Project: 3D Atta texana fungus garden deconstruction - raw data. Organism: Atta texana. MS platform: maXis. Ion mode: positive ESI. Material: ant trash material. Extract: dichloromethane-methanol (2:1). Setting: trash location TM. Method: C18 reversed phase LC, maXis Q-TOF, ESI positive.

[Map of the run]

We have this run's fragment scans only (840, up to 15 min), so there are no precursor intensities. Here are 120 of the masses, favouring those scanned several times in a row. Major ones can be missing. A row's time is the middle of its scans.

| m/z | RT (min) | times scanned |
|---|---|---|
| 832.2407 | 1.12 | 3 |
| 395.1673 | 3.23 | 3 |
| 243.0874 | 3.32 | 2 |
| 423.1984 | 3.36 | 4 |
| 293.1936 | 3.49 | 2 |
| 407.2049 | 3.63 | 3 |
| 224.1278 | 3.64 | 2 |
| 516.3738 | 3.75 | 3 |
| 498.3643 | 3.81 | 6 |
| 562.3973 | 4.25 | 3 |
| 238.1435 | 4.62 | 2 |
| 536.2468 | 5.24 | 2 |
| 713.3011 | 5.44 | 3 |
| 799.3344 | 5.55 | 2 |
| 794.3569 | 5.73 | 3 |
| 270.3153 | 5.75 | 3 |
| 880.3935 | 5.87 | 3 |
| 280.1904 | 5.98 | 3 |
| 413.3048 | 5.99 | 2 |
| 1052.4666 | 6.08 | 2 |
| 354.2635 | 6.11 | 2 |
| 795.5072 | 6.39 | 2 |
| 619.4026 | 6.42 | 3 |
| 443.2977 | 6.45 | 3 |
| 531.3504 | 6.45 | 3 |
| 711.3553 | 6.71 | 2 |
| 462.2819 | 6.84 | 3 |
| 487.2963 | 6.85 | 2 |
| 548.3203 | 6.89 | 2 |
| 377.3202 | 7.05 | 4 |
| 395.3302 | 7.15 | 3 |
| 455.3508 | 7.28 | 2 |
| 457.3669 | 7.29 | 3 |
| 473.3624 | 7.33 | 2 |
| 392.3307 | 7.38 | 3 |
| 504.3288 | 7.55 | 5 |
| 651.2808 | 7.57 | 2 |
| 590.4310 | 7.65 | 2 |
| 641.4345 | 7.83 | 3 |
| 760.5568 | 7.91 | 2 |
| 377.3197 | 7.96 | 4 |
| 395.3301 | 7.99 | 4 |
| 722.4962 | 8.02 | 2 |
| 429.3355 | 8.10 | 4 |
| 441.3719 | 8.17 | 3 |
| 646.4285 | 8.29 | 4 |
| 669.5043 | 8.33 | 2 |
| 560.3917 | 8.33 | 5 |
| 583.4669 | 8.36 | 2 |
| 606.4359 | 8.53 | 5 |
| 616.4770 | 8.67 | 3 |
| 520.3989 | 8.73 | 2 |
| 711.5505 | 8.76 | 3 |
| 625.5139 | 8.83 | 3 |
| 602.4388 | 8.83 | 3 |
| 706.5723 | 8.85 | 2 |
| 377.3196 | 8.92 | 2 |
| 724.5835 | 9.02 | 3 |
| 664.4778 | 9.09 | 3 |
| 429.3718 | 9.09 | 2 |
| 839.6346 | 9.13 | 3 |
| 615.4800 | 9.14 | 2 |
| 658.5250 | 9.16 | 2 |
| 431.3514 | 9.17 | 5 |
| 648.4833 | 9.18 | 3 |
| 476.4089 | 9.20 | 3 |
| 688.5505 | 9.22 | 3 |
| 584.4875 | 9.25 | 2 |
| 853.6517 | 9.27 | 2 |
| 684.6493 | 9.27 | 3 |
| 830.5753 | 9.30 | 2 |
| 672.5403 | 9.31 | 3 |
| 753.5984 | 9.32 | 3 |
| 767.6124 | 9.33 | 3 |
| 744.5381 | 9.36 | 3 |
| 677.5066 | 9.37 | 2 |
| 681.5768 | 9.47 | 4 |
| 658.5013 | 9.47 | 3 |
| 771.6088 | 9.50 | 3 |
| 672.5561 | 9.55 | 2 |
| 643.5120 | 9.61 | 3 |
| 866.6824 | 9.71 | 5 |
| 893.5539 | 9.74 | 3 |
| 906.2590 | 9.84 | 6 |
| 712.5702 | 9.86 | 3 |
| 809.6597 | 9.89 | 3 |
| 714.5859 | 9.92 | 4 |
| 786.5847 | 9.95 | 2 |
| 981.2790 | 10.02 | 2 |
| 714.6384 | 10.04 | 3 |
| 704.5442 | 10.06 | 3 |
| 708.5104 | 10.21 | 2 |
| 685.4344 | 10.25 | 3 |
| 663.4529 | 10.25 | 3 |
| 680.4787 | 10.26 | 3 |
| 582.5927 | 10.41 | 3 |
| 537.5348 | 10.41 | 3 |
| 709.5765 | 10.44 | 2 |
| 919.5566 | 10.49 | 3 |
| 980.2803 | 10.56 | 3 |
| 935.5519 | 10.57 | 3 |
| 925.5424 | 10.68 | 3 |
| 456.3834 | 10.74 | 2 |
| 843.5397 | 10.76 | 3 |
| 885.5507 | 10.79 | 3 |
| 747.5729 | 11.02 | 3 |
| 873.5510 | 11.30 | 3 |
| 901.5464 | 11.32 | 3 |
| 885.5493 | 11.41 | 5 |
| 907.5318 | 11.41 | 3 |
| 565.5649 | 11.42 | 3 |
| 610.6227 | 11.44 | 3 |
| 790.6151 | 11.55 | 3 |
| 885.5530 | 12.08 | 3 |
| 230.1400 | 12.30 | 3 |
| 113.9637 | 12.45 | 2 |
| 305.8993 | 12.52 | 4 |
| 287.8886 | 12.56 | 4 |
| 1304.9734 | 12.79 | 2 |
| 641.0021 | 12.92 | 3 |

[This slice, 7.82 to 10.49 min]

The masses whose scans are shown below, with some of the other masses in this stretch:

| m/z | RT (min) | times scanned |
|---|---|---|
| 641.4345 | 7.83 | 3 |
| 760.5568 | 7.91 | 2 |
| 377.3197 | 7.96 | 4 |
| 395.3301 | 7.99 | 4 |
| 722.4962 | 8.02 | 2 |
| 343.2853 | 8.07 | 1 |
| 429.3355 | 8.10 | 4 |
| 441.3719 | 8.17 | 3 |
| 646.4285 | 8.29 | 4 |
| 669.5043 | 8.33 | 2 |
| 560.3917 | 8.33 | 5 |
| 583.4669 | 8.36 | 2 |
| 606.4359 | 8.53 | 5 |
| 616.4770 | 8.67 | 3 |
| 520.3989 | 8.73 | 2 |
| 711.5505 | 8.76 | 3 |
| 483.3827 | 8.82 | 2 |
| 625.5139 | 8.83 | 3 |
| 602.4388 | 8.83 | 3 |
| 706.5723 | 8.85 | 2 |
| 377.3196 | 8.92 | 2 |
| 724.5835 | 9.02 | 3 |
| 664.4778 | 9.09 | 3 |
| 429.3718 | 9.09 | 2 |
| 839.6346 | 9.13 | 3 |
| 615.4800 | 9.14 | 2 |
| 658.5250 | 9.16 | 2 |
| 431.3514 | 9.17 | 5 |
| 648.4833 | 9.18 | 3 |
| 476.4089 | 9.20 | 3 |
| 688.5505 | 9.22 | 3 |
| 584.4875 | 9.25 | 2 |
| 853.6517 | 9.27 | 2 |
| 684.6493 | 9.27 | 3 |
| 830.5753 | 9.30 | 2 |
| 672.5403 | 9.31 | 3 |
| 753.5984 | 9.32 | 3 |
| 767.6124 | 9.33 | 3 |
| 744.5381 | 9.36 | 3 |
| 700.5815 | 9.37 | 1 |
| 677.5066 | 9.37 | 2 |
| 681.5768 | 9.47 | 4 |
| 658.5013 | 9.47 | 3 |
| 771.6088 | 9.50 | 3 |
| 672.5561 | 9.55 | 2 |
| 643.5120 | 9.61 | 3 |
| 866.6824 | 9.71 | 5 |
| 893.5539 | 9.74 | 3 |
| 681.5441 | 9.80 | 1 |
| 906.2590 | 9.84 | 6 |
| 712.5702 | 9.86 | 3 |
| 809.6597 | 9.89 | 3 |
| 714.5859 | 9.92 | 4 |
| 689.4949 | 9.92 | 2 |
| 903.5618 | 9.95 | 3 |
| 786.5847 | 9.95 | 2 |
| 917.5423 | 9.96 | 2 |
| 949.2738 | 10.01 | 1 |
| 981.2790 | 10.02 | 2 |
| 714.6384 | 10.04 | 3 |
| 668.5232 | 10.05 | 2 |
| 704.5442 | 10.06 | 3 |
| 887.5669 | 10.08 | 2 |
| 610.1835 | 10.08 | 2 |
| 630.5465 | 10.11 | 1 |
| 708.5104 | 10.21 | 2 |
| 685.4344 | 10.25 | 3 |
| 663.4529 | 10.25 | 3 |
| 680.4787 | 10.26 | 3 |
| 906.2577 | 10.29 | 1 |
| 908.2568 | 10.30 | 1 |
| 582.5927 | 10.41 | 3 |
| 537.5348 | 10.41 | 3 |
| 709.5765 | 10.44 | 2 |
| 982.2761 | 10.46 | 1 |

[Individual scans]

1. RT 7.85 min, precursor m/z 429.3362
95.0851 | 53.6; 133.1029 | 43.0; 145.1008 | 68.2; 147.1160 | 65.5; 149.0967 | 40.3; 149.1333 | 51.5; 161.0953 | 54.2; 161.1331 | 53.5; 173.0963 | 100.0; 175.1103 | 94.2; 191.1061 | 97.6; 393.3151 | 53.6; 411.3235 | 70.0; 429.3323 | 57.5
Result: Neutral losses: 2 H2O to 393.3151. Fragments with one fitting formula: 161.1331 C12H17+, 149.0967 C10H13O+, 147.1160 C11H15+, 145.1008 C11H13+, 95.0851 C7H11+.

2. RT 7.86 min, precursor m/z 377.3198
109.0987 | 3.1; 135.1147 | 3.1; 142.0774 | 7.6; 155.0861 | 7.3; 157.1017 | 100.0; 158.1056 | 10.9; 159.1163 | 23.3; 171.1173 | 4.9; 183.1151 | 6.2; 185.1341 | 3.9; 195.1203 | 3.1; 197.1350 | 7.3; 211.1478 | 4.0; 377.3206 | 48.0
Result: Ion formula probably C28H41+. (p = 0.75).
Peak formulas, by exact mass:
155.0861 C12H11+
157.1017 C12H13+
159.1163 C12H15+
171.1173 C13H15+
211.1478 C16H19+ (C12H22 lost)
377.3206 C28H41+ (precursor)

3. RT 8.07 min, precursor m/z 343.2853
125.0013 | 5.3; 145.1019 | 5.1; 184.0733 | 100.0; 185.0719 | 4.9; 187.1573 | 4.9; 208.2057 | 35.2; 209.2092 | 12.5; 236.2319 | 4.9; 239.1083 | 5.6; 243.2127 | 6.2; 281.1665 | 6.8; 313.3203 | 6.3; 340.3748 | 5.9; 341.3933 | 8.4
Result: Tentative formulas, best first: C21H35N4+ 0.08.

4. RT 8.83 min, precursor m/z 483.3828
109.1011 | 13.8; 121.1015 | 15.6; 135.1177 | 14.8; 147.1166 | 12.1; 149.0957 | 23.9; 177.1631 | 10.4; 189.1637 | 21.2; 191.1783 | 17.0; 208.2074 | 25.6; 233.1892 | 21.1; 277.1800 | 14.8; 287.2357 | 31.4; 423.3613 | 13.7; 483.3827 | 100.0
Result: C32H51O3+; most likely C32H50O3 as [M+H]+. No structure assigned. (p = 0.97). Likely class: Prenol lipids.
Peak formulas, by exact mass:
109.1011 C8H13+
121.1015 C9H13+
147.1166 C11H15+
149.0957 C10H13O+
177.1631 C13H21+
189.1637 C14H21+
191.1783 C14H23+
233.1892 C16H25O+
277.1800 C17H25O3+
287.2357 C20H31O+ (C12H20O2 lost)
423.3613 C30H47O+ (C2H4O2 lost)
483.3827 C32H51O3+ (precursor)
Possible structures for C32H50O3 [M+H]+ (probability):
16% CC(=O)OC1CCC2(C)C(CCC3(C)C2C(=O)C=C2C4C(C)C(C)CCC4(C)CCC23C)C1(C)C
9% CC(=O)OC1CCC2(C)C(CCC3(C)C2C(=O)C=C2C4CC(C)(C)CCC4(C)CCC23C)C1(C)C
4% CC(=O)OC1CCC2(C)C3=CC(=O)C4C5CC(C)(C)CCC5(C)CCC4(C)C3(C)CCC2C1(C)C
4% CC(=O)OC1CCC2(C)C(CCC3(C)C2C(=O)C=C2C4C(C(C)C)CCC4(C)CCC23C)C1(C)C
67% none of these

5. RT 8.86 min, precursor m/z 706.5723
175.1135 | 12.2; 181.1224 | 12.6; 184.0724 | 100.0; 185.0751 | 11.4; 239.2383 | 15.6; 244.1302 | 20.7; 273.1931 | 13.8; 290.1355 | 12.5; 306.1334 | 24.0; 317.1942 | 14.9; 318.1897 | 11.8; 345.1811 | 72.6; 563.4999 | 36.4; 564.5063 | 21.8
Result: [M+H]+ of PC O-31:0, C39H80NO7P (rule-based lipid annotation).
Peak formulas, by exact mass:
181.1224 C11H17O2+
184.0724 C5H15NO4P+
244.1302 C8H23NO5P+
290.1355 C9H25NO7P+
345.1811 C17H30O5P+

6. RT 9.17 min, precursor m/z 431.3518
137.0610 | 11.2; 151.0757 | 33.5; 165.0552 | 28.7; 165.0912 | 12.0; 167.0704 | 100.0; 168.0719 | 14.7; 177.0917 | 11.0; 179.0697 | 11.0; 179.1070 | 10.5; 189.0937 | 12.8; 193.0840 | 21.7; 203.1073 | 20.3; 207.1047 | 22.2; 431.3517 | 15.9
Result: Ion formula probably C28H47O3+. (p = 0.72).
Peak formulas, by exact mass:
151.0757 C9H11O2+
165.0552 C9H9O3+
165.0912 C10H13O2+
167.0704 C9H11O3+
177.0917 C11H13O2+
179.0697 C10H11O3+
179.1070 C11H15O2+
203.1073 C13H15O2+
431.3517 C28H47O3+ (precursor)

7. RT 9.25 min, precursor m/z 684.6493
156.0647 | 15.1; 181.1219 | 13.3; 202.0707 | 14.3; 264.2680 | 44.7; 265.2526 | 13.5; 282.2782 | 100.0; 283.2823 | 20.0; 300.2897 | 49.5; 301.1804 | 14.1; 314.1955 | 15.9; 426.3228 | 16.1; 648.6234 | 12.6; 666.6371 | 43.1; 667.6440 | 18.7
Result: Ion formula C42H86NO5+; adduct and structure open. (p = 1.00).
Peak formulas, by exact mass:
156.0647 C7H10NO3+
181.1219 C11H17O2+
264.2680 C18H34N+
265.2526 C18H33O+
282.2782 C18H36NO+
300.2897 C18H38NO2+
666.6371 C42H84NO4+ (H2O lost)

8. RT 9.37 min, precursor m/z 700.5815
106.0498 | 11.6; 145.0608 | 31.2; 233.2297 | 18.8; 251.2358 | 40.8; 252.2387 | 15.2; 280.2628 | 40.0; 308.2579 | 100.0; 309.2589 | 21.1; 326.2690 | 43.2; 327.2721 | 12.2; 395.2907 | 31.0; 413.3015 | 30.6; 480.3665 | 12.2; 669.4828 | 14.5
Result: C39H78N3O7+; most likely C39H74N2O7 as [M+NH4]+. No structure assigned. (p = 0.97). Likely class: Carboxylic acids and derivatives.
Peak formulas, by exact mass:
106.0498 C3H8NO3+
145.0608 C5H9N2O3+
251.2358 C17H31O+
280.2628 C18H34NO+
308.2579 C19H34NO2+
326.2690 C19H36NO3+
413.3015 C22H41N2O5+
Possible structures for C39H74N2O7 [M+NH4]+ (probability):
28% CC(C)CCCCCCCCCCCCCC(=O)OC(CCCCCCCCCCCC(C)C)CC(=O)NCC(=O)NC(CO)C(=O)O
11% CCCCCCCCCCCCCCCCC(=O)OC(CCCCCCCC)CCCCCCCC(=O)NCC(=O)NC(CO)C(=O)O
61% none of these

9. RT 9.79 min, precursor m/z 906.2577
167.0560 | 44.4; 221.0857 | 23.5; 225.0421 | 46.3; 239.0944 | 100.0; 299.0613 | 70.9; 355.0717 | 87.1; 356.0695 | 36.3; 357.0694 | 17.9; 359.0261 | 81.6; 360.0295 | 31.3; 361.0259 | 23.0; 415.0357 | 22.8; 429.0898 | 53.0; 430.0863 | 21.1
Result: Reads as siloxane background ion. (p = 0.95)

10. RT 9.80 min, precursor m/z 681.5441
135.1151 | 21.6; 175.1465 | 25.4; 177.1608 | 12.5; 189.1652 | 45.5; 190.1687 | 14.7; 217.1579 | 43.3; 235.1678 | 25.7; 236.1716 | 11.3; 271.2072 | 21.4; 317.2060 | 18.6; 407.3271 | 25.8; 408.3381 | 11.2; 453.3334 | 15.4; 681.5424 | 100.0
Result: Ion formula C44H73O5+; adduct and structure open. This scan alone may not settle the call.

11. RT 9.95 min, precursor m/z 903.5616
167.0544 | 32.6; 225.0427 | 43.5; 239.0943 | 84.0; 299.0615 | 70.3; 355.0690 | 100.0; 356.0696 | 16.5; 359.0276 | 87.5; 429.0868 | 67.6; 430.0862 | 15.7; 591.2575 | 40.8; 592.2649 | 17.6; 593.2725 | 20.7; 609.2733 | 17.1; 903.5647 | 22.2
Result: Reads as siloxane background ion. (p = 0.95)

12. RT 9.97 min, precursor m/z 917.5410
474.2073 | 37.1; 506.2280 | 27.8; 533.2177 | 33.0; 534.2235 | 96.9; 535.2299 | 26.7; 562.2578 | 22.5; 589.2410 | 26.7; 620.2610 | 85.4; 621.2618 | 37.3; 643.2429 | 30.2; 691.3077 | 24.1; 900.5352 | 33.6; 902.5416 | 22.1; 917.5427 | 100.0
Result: C55H73N4O8+; most likely C55H72N4O8 as [M+H]+. No structure assigned. This scan alone may not settle the call. (p = 0.73).
Peak formulas, by exact mass:
474.2073 C32H28NO3+
506.2280 C28H32N3O6+
534.2235 C29H32N3O7+
535.2299 C31H35O8+
562.2578 C36H36NO5+
620.2610 C38H38NO7+
900.5352 C55H72N4O7+•
917.5427 C55H73N4O8+ (precursor)

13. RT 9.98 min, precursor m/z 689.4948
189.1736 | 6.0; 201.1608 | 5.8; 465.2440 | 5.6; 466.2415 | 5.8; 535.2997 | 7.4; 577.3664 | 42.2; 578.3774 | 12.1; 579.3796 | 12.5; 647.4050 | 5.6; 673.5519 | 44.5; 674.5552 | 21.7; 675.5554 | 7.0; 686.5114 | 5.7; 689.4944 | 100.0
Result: No confident match or formula.

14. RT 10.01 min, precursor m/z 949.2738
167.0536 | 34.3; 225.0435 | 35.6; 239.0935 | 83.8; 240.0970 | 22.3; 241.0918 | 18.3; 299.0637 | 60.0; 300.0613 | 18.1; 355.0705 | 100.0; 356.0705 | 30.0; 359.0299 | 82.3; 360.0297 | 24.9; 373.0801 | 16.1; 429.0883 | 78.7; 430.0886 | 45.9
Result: Reads as siloxane background ion. (p = 0.95)

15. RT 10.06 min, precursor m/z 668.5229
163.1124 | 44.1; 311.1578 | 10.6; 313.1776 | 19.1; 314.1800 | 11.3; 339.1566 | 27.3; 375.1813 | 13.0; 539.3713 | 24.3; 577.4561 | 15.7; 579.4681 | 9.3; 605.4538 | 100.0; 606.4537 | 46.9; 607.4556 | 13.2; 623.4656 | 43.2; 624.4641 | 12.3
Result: Neutral losses: C2H7N to 623.4656. Fragments with one fitting formula: 163.1124 C11H15O+.

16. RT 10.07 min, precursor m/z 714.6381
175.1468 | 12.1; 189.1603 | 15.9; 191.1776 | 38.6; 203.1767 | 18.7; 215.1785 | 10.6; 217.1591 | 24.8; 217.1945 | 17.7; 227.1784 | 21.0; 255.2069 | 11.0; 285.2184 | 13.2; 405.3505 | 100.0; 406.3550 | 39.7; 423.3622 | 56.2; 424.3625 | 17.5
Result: C46H84NO4+; most likely C46H80O4 as [M+NH4]+. No structure assigned. Much of the strong signal is not assigned to this ion.

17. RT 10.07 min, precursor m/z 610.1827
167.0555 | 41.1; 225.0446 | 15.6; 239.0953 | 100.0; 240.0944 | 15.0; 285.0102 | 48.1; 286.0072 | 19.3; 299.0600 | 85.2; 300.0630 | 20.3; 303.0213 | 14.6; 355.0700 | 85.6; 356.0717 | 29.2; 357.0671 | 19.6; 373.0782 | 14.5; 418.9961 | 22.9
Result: Reads as siloxane background ion. (p = 0.95)

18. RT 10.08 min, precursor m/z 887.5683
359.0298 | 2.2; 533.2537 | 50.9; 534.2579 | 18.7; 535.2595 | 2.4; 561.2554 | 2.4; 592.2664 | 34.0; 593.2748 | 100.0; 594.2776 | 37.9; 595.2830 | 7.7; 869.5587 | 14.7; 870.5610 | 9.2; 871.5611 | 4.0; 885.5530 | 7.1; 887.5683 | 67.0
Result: C55H75N4O6+; most likely C55H74N4O6 as [M+H]+. No structure assigned. (p = 0.98). Likely class: Tetrapyrroles and derivatives.
Peak formulas, by exact mass:
533.2537 C33H33N4O3+
592.2664 C37H38NO6+
593.2748 C35H37N4O5+
869.5587 C55H73N4O5+ (H2O lost)
887.5683 C55H75N4O6+ (precursor)

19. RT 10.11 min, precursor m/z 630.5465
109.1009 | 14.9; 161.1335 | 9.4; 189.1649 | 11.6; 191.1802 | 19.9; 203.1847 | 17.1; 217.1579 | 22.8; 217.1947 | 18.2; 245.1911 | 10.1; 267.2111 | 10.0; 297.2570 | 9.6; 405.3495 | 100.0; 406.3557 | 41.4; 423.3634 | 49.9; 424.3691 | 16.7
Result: C40H72NO4+; most likely C40H68O4 as [M+NH4]+. No structure assigned. Much of the strong signal is not assigned to this ion.

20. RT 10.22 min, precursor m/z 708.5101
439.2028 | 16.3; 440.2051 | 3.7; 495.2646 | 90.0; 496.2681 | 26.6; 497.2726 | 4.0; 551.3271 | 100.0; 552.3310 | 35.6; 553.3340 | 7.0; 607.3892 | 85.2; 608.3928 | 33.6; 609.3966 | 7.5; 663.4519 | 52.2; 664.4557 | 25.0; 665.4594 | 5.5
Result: Neutral losses: C2H7N to 663.4519. Tentative formulas, best first: C37H76NO7P2+ 0.14.

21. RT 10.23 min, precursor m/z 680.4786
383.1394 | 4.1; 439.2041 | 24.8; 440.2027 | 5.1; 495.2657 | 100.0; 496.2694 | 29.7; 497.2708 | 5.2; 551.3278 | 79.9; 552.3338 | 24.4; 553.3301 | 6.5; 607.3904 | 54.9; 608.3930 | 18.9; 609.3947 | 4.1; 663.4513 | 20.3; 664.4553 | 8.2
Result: [M+NH4]+ of C42H63O4P, probably Tris(2,4-di-tert-butylphenyl)phosphate, CC(C)(C)c1ccc(OP(=O)(Oc2ccc(C(C)(C)C)cc2C(C)(C)C)Oc2ccc(C(C)(C)C)cc2C(C)(C)C)c(C(C)(C)C)c1. (p = 0.80). Likely class: Organic phosphoric acids and derivatives.
Peak formulas, by exact mass:
383.1394 C22H24O4P+
439.2041 C26H32O4P+
495.2657 C30H40O4P+ (C12H27N lost)
551.3278 C34H48O4P+ (C8H19N lost)
607.3904 C38H56O4P+ (C4H11N lost)
663.4513 C42H64O4P+ (NH3 lost)
Possible structures for C42H63O4P [M+NH4]+ (probability):
80% Tris(2,4-di-tert-butylphenyl)phosphate, CC(C)(C)c1ccc(OP(=O)(Oc2ccc(C(C)(C)C)cc2C(C)(C)C)Oc2ccc(C(C)(C)C)cc2C(C)(C)C)c(C(C)(C)C)c1
20% none of these

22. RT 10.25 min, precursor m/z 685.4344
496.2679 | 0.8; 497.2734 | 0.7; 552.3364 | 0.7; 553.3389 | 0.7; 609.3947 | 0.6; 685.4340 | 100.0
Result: Appears at about the same time as scan 21, and the two masses fit one molecule, C42H63O4P, as [M+NH4]+ there and [M+Na]+ here. That would make the ion C42H63NaO4P+.

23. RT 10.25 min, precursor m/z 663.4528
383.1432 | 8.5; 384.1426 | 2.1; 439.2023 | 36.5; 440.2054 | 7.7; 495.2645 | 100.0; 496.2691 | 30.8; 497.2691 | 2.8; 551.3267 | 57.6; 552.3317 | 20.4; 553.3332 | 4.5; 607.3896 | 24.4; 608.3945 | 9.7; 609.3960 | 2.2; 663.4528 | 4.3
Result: Appears at about the same time as scan 21, and the two masses fit one molecule, C42H63O4P, as [M+NH4]+ there and [M+H]+ here. [M+H]+ of Tris(2,4-di-tert-butylphenyl)phosphate (C42H63O4P); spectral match. CC(C)(C)c1ccc(OP(=O)(Oc2ccc(C(C)(C)C)cc2C(C)(C)C)Oc2ccc(C(C)(C)C)cc2C(C)(C)C)c(C(C)(C)C)c1. Belongs to Organic acids and derivatives / Organic phosphoric acids and derivatives.
Peak formulas, by exact mass:
439.2023 C26H32O4P+
495.2645 C30H40O4P+ (C12H24 lost)
551.3267 C34H48O4P+ (C8H16 lost)
607.3896 C38H56O4P+ (C4H8 lost)
663.4528 C42H64O4P+ (precursor)

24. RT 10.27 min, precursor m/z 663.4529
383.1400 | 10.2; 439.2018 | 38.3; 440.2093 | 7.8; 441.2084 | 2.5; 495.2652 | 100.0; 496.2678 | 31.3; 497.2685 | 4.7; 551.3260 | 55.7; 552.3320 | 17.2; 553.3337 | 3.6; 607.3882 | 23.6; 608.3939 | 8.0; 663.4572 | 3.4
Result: Elutes with scan 21, and the two masses fit one molecule, C42H63O4P, as [M+NH4]+ there and [M+H]+ here. Putatively Tris(2,4-di-tert-butylphenyl)phosphate (C42H63O4P, [M+H]+): c1(C(C)(C)C)ccc(OP(=O)(Oc2ccc(C(C)(C)C)cc2C(C)(C)C)Oc2ccc(C(C)(C)C)cc2C(C)(C)C)c(C(C)(C)C)c1. Belongs to Organic phosphoric acids and derivatives.
Peak formulas, by exact mass:
383.1400 C22H24O4P+
439.2018 C26H32O4P+
495.2652 C30H40O4P+ (C12H24 lost)
551.3260 C34H48O4P+ (C8H16 lost)
607.3882 C38H56O4P+ (C4H8 lost)
663.4572 C42H64O4P+ (precursor)

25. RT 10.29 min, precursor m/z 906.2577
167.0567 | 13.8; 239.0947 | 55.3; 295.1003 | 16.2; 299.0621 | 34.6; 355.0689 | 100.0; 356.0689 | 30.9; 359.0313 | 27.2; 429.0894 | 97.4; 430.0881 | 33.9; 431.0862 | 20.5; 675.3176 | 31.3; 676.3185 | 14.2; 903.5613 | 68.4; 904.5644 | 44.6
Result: Reads as siloxane background ion. This scan alone may not settle the call. (p = 0.93)

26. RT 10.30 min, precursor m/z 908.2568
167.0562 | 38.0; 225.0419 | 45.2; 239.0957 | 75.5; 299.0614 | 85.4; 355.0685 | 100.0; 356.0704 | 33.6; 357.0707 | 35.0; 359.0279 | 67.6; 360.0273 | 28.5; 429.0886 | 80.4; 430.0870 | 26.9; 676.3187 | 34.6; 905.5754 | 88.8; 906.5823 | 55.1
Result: Reads as siloxane background ion. (p = 0.95)

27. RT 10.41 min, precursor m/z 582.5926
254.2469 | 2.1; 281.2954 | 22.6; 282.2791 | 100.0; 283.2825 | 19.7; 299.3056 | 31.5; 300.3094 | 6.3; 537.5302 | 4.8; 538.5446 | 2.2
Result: C36H76N3O2+; most likely C36H72N2O2 as [M+NH4]+. No structure assigned. (p = 0.70).
Peak formulas, by exact mass:
281.2954 C18H37N2+
282.2791 C18H36NO+
299.3056 C18H39N2O+
Possible structures for C36H72N2O2 [M+NH4]+ (probability):
48% N-[2-(hexadecanoylamino)ethyl]octadecanamide, CCCCCCCCCCCCCCCCCC(=O)NCCNC(=O)CCCCCCCCCCCCCCC
52% none of these

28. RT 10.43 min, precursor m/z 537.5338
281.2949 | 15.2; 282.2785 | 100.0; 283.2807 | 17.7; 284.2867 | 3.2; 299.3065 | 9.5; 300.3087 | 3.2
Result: Tentatively N-[2-(hexadecanoylamino)ethyl]hexadecanamide, CCCCCCCCCCCCCCCC(=O)NCCNC(=O)CCCCCCCCCCCCCCC or a related isomer (C34H68N2O2, [M+H]+). (p = 0.68). Likely class: Fatty Acyls.
Peak formulas, by exact mass:
281.2949 C18H37N2+
282.2785 C18H36NO+
299.3065 C18H39N2O+

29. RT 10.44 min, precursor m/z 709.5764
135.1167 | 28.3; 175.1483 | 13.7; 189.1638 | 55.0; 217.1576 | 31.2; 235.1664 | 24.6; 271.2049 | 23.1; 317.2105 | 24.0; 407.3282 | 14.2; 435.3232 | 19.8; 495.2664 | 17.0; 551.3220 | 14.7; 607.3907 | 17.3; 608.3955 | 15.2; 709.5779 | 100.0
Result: C46H77O5+; most likely C46H76O5 as [M+H]+. No structure assigned.

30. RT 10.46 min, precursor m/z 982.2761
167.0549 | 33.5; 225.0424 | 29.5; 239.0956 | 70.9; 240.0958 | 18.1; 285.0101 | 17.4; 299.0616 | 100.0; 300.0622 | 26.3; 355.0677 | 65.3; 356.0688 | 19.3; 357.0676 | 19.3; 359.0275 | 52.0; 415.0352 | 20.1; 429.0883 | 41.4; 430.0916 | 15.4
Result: Reads as siloxane background ion. (p = 0.95)

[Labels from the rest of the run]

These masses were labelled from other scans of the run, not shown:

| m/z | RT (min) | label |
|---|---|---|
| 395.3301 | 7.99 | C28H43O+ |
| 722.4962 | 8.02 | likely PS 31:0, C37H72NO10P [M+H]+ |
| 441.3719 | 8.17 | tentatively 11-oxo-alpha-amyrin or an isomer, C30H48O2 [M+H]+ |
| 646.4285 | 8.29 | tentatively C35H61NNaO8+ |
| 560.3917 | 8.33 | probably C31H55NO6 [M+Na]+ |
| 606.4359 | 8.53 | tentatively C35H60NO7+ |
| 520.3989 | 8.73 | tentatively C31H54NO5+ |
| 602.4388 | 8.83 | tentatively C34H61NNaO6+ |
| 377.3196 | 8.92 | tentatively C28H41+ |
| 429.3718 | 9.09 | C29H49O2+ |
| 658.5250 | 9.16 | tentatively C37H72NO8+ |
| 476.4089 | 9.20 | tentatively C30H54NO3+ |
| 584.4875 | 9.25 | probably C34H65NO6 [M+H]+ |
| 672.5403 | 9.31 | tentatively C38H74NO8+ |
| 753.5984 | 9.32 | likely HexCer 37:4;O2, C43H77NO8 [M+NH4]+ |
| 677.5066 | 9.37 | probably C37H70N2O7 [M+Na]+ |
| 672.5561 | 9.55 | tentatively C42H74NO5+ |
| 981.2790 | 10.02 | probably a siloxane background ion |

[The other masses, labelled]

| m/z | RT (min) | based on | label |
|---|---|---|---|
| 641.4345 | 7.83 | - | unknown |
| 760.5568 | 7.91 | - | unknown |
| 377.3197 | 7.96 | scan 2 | tentatively C28H41+ |
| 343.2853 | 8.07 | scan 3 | unknown |
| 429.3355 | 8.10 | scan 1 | unknown |
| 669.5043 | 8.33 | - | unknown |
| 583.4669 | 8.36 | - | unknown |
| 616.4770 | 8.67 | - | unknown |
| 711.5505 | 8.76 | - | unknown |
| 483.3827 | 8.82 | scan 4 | probably C32H50O3 [M+H]+ |
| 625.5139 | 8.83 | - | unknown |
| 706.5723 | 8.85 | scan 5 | PC O-31:0, C39H80NO7P [M+H]+ |
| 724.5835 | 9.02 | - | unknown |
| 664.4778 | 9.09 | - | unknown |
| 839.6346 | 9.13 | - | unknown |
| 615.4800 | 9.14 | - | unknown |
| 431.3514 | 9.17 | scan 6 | tentatively C28H47O3+ |
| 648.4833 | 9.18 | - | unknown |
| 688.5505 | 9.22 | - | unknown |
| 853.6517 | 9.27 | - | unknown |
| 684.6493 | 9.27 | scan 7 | C42H86NO5+ |
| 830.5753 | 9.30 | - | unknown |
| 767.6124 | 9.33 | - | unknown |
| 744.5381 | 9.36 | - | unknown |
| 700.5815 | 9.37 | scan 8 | probably C39H74N2O7 [M+NH4]+ |
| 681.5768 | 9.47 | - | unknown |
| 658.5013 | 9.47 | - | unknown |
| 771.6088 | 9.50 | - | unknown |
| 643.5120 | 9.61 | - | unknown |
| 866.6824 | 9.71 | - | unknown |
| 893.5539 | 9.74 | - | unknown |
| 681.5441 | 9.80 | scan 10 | probably C44H73O5+ |
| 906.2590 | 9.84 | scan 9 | probably a siloxane background ion |
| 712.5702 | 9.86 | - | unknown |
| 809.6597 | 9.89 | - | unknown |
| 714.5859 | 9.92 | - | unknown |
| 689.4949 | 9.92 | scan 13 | unknown |
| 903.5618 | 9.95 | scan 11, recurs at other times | probably a siloxane background ion (perhaps background, or a peak's tail) |
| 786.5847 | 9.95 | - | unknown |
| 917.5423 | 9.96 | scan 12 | probably C55H72N4O8 [M+H]+ |
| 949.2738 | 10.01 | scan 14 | probably a siloxane background ion |
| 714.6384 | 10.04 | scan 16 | probably C46H80O4 [M+NH4]+ (the spectrum may be mixed) |
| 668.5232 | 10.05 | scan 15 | unknown |
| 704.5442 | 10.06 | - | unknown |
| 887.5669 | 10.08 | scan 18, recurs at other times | probably C55H74N4O6 [M+H]+ (perhaps background, or a peak's tail) |
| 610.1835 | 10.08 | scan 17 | probably a siloxane background ion |
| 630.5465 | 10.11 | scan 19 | probably C40H68O4 [M+NH4]+ (the spectrum may be mixed) |
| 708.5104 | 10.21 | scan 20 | unknown |
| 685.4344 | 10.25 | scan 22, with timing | probably [M+Na]+ of the molecule that gives 663.4529 (putatively Tris(2,4-di-tert-butylphenyl)phosphate), usually a lab contaminant |
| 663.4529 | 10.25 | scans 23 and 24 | putatively Tris(2,4-di-tert-butylphenyl)phosphate, C42H63O4P [M+H]+, usually a lab contaminant |
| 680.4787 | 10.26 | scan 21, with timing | probably [M+NH4]+ of the molecule that gives 663.4529 (putatively Tris(2,4-di-tert-butylphenyl)phosphate), usually a lab contaminant |
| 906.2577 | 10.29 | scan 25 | probably a siloxane background ion |
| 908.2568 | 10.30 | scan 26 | probably a siloxane background ion |
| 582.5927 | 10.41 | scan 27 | probably C36H72N2O2 [M+NH4]+ |
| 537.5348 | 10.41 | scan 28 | tentatively N-[2-(hexadecanoylamino)ethyl]hexadecanamide or an isomer, C34H68N2O2 [M+H]+, usually a lab contaminant |
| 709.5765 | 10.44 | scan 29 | probably C46H76O5 [M+H]+ |
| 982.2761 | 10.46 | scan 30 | probably a siloxane background ion |

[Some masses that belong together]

- At 10.25 min, 3 masses probably come from one molecule, putatively Tris(2,4-di-tert-butylphenyl)phosphate (C42H63O4P), usually a lab contaminant: 663.4529 [M+H]+, 685.4344 [M+Na]+ and 680.4787 [M+NH4]+.